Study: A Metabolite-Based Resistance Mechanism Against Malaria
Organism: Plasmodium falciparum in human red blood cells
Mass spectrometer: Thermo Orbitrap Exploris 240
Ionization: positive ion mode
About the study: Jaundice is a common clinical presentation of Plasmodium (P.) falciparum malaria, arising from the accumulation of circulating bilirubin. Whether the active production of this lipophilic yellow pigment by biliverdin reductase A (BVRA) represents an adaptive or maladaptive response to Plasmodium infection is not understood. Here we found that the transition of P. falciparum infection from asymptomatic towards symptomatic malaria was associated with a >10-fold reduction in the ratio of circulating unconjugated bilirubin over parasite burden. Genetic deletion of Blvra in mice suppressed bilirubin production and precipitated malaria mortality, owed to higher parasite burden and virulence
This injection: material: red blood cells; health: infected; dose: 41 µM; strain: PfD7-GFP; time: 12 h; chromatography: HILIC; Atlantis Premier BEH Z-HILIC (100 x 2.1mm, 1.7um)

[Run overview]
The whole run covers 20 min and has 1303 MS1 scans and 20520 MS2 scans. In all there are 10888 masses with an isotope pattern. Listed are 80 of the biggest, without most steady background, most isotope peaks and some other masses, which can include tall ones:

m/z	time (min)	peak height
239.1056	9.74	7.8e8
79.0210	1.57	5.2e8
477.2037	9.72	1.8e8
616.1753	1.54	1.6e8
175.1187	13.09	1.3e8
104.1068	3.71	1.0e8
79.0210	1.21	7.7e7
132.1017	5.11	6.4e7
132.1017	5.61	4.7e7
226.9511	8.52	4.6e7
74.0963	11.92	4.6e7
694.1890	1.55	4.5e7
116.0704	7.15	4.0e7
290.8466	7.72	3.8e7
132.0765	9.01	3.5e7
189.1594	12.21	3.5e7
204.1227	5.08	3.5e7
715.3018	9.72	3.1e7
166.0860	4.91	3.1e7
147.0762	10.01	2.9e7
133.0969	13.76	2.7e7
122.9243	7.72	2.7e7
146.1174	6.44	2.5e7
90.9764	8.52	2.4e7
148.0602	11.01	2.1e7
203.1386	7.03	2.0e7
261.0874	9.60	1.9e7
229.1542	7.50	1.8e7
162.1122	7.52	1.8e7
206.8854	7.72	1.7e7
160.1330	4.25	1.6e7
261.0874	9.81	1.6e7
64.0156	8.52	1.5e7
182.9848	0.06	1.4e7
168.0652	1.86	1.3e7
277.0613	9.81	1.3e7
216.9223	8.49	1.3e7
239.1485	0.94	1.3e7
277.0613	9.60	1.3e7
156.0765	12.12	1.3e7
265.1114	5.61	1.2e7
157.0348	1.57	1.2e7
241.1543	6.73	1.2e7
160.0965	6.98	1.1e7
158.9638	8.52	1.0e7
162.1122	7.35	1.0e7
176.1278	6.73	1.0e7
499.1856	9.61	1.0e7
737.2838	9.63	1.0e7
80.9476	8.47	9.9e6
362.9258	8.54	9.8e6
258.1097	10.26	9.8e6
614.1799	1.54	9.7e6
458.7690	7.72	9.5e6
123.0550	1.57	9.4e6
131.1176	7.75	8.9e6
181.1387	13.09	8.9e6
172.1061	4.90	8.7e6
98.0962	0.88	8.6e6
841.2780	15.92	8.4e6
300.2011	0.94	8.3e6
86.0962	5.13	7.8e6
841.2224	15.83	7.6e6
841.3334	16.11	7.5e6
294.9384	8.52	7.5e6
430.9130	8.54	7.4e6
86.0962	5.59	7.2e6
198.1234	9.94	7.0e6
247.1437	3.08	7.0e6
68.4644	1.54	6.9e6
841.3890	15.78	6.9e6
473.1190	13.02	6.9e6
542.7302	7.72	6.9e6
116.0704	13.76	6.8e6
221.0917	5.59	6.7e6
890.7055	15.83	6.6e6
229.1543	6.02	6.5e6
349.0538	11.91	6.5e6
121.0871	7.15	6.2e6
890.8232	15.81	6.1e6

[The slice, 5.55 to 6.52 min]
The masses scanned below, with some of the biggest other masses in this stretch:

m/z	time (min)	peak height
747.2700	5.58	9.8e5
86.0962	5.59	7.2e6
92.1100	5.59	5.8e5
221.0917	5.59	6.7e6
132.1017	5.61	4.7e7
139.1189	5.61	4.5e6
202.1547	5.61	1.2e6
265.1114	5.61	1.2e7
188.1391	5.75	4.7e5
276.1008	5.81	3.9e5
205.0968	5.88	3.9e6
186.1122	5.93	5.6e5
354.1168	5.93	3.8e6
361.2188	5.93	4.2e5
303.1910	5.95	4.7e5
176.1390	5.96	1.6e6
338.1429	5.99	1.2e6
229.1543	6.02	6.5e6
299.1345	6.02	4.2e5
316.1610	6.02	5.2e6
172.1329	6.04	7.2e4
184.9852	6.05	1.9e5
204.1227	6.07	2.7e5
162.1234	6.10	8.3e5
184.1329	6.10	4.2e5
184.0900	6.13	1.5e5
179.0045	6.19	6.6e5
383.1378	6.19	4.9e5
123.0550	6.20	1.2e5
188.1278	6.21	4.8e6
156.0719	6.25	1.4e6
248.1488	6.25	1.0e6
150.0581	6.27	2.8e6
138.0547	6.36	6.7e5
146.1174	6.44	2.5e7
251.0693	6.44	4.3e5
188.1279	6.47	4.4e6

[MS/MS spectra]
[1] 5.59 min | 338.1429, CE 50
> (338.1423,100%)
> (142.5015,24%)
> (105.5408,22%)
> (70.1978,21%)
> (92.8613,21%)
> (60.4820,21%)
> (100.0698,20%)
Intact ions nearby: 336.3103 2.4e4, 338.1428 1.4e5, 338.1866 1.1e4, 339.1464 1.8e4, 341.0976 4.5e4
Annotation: Composition C12H21N5NaO5+; not identified further. A better scan would help confirm this. Some main peaks are unassigned, so the spectrum may be mixed.

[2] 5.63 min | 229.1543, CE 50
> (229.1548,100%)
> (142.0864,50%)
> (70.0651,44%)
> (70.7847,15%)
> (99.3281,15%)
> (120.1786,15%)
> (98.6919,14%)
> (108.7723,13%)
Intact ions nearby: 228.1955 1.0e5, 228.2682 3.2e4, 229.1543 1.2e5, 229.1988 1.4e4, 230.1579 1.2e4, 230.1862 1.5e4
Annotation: Tentative composition C11H21N2O3+. Class: Carboxylic acids and derivatives.
Assigned peaks:
- 70.0651 = C4H8N+
- 142.0864 = C7H12NO2+ loss of C4H9NO
- 229.1548 = C11H21N2O3+ precursor

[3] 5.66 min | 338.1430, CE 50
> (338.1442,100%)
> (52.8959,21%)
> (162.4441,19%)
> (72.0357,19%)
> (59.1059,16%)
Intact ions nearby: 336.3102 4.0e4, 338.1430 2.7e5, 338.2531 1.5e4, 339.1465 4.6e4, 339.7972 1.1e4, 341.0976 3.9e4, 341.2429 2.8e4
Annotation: Composition C12H21N5NaO5+; not identified further. A better scan would help confirm this.

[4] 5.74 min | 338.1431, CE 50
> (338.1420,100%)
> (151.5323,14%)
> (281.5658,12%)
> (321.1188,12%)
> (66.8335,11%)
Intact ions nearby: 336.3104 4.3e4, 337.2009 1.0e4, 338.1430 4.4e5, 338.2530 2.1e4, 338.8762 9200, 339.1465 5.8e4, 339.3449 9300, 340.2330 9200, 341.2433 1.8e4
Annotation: Composition C12H21N5NaO5+; not identified further. A better scan would help confirm this.

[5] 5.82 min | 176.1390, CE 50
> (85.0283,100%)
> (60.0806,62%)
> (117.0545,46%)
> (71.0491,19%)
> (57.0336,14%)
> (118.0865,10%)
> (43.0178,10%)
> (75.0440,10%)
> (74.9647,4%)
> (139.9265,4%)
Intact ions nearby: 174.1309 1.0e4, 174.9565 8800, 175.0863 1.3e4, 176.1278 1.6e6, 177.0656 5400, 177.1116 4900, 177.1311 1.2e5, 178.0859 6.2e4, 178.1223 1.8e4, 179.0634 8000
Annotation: Tentative composition C7H18N3O2+. The spectrum may be mixed.
Assigned peaks:
- 43.0178 = C2H3O+
- 57.0336 = C3H5O+
- 60.0806 = C3H10N+
- 71.0491 = C4H7O+
- 75.0440 = C3H7O2+
- 85.0283 = C4H5O2+
- 118.0865 = C5H12NO2+ loss of C2H6N2
Possible structures for C7H18N3O2 [M]+ (probability):
- C[N+](C)(C)CC(O)CC(=O)NN (in silico) 14%
- other 86%

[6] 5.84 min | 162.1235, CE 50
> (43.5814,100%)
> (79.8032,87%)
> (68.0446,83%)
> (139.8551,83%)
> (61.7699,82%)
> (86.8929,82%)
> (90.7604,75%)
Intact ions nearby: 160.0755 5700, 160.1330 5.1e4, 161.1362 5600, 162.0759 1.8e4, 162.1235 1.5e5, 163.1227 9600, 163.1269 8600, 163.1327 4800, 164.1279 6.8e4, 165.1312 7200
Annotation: Composition C6H16N3O2+; not identified further. A better scan would help confirm this. Some main peaks are unassigned, so the spectrum may be mixed.

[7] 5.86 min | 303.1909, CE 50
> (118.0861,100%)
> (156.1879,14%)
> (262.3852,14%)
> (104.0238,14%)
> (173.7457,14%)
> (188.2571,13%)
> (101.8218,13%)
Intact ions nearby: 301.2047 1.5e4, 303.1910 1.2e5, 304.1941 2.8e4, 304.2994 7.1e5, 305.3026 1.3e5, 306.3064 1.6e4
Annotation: Tentative composition C14H27N2O5+.
Assigned peaks:
- 118.0861 = C5H12NO2+

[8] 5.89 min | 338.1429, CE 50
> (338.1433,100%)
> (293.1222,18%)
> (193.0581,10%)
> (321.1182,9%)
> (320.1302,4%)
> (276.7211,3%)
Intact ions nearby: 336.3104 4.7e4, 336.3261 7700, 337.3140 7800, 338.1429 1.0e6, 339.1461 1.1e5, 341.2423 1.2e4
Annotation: Likely formula C12H21N5O5 ([M+Na]+, ion C12H21N5NaO5+).
Assigned peaks:
- 193.0581 = C7H10N2NaO3+
- 293.1222 = C11H18N4NaO4+ loss of CH3NO
- 338.1433 = C12H21N5NaO5+ precursor
Possible structures for C12H21N5O5 [M+Na]+ (probability):
- N2-Acetyl-glutaminyl-glutamamide, CC(=O)NC(CCC(N)=O)C(=O)NC(CCC(N)=O)C(N)=O 38%
- other 62%

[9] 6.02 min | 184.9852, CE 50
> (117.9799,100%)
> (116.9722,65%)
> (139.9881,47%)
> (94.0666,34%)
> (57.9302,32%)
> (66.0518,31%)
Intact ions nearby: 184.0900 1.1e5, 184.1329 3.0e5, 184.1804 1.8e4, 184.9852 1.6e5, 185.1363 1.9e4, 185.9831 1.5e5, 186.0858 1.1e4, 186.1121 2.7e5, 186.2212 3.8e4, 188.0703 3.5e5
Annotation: Reads as inorganic or metal-containing ion. A better scan would help confirm this.

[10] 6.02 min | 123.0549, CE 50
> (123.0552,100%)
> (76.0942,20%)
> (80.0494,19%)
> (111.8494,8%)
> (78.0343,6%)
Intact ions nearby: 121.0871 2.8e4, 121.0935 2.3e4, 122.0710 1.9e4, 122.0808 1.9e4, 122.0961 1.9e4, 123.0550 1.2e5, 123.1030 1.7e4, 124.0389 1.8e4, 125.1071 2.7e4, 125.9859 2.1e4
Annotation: Likely formula C6H6N2O ([M+H]+, ion C6H7N2O+).

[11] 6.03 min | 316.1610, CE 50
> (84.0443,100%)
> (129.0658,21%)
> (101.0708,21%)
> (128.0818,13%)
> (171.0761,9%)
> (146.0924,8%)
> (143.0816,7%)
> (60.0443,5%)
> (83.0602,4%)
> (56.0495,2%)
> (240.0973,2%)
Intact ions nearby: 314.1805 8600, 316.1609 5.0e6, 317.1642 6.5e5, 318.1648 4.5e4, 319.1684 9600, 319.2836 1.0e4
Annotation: Comes out with scan 8, and the two masses fit one molecule, C12H21N5O5, as [M+Na]+ there and [M+H]+ here. Likely N2-Acetyl-glutaminyl-glutamamide, CC(=O)NC(CCC(N)=O)C(=O)NC(CCC(N)=O)C(N)=O or a close isomer (C12H21N5O5, [M+H]+). Class: Carboxylic acids and derivatives.
Assigned peaks:
- 60.0443 = C2H6NO+
- 84.0443 = C4H6NO+
- 101.0708 = C4H9N2O+
- 128.0818 = C5H10N3O+
- 129.0658 = C5H9N2O2+
- 143.0816 = C6H11N2O2+
- 146.0924 = C5H12N3O2+
- 171.0761 = C7H11N2O3+

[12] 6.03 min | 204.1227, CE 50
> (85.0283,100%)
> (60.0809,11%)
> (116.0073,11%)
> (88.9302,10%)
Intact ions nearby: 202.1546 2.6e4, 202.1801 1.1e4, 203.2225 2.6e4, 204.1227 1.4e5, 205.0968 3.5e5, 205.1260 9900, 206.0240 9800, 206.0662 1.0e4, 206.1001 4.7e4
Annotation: Tentatively Acetylcarnitine, CC(=O)OC(CC(=O)O)C[N+](C)(C)C or a related isomer (C9H18NO4, [M]+).
Assigned peaks:
- 60.0809 = C3H10N+
- 85.0283 = C4H5O2+
Possible structures for C9H18NO4 [M]+ (probability):
- Acetylcarnitine, CC(=O)OC(CC(=O)O)C[N+](C)(C)C 49%
- other 51%

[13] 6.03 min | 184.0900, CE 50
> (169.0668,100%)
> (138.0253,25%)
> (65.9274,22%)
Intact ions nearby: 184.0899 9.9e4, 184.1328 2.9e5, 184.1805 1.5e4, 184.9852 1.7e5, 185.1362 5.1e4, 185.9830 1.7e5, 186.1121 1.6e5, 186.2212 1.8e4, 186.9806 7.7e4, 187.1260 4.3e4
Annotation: Likely formula C8H13N3S ([M+H]+, ion C8H14N3S+). The spectrum may be mixed.
Assigned peaks:
- 138.0253 = C6H6N2S+•
- 169.0668 = C7H11N3S+•

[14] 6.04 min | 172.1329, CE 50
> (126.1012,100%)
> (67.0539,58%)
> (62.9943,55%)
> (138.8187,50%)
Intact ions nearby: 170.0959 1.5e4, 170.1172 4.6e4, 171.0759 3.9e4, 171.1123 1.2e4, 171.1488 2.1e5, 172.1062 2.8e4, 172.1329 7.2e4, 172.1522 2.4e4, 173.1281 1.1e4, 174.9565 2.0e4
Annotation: Composition C9H18NO2+; not identified further. Some main peaks are unassigned, so the spectrum may be mixed.

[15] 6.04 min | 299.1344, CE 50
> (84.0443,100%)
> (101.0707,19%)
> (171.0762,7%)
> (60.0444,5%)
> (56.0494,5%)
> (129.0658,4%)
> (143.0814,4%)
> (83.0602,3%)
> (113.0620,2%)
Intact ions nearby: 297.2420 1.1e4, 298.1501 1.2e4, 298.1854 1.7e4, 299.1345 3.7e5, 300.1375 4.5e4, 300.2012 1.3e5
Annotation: Likely formula C12H18N4O5 ([M+H]+, ion C12H19N4O5+). Class: Carboxylic acids and derivatives.
Assigned peaks:
- 56.0494 = C3H6N+
- 60.0444 = C2H6NO+
- 84.0443 = C4H6NO+
- 101.0707 = C4H9N2O+
- 129.0658 = C5H9N2O2+
- 171.0762 = C7H11N2O3+
Possible structures for C12H18N4O5 [M+H]+ (probability):
- CC(=O)NC(CCC(N)=O)C(=O)NC1CCC(=O)NC1=O (in silico) 16%
- CC(=O)NC(CCC(N)=O)C(=O)NC(=O)C1CCC(=O)N1 (in silico) 3%
- other 81%

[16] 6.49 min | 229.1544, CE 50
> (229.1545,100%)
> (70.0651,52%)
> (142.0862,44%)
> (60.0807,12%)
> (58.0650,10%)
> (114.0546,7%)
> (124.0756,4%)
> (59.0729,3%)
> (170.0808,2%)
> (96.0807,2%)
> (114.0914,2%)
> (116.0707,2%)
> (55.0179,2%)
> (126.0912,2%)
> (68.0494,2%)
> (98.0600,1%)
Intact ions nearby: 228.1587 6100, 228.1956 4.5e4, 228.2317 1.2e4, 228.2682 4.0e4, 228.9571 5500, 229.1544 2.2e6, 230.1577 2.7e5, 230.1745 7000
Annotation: [M]+ of C11H21N2O3; best candidate, uncertain: Tmap, CC(C(=O)N1CCCC1C(=O)[O-])[N+](C)(C)C. Class: Carboxylic acids and derivatives.
Assigned peaks:
- 58.0650 = C3H8N+
- 60.0807 = C3H10N+
- 70.0651 = C4H8N+
- 114.0546 = C5H8NO2+
- 124.0756 = C7H10NO+
- 142.0862 = C7H12NO2+ loss of C4H9NO
- 170.0808 = C8H12NO3+ loss of C3H9N
- 229.1545 = C11H21N2O3+ precursor
Possible structures for C11H20N2O3 [M]+ (probability):
- Tmap, CC(C(=O)N1CCCC1C(=O)[O-])[N+](C)(C)C 70%
- other 30%

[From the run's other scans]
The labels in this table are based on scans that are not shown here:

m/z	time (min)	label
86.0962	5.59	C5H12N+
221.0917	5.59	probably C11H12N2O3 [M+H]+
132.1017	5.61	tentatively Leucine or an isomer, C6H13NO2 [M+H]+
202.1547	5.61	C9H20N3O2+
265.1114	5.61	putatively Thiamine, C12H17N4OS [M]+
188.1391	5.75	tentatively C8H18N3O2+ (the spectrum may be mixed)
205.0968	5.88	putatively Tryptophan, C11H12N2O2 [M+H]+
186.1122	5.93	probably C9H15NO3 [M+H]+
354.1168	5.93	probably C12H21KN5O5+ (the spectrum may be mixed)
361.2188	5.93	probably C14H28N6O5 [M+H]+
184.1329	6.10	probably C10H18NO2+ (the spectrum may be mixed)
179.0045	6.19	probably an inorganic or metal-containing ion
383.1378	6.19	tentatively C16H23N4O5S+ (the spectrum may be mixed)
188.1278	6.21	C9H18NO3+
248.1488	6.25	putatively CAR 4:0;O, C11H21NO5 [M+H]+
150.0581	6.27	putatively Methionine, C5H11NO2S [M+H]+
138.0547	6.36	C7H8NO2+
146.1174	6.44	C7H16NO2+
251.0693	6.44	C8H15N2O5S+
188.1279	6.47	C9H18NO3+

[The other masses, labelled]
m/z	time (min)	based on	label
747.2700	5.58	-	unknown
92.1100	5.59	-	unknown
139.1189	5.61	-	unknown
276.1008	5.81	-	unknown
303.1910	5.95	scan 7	tentatively C14H27N2O5+
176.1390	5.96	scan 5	tentatively C7H18N3O2+ (the spectrum may be mixed)
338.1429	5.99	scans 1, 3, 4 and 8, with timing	probably [M+Na]+ of the molecule that gives 316.1610 (likely N2-Acetyl-glutaminyl-glutamamide or an isomer)
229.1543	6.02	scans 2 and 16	tentatively Tmap, C11H21N2O3 [M]+
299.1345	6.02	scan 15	probably C12H18N4O5 [M+H]+
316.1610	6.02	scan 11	likely N2-Acetyl-glutaminyl-glutamamide or an isomer, C12H21N5O5 [M+H]+
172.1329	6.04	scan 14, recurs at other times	probably C9H18NO2+ (the spectrum may be mixed) (perhaps background, or a peak's tail)
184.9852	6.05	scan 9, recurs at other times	probably an inorganic or metal-containing ion (perhaps background, or a peak's tail)
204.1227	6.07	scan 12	tentatively Acetylcarnitine or an isomer, C9H18NO4 [M]+
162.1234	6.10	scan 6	probably C6H16N3O2+ (the spectrum may be mixed)
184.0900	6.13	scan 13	probably C8H13N3S [M+H]+ (the spectrum may be mixed)
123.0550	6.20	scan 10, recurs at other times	probably C6H6N2O [M+H]+ (perhaps background, or a peak's tail)
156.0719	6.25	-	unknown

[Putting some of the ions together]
- At 6.02 min, 2 masses probably come from one molecule, likely N2-Acetyl-glutaminyl-glutamamide or an isomer (C12H21N5O5): 316.1610 [M+H]+ and 338.1429 [M+Na]+.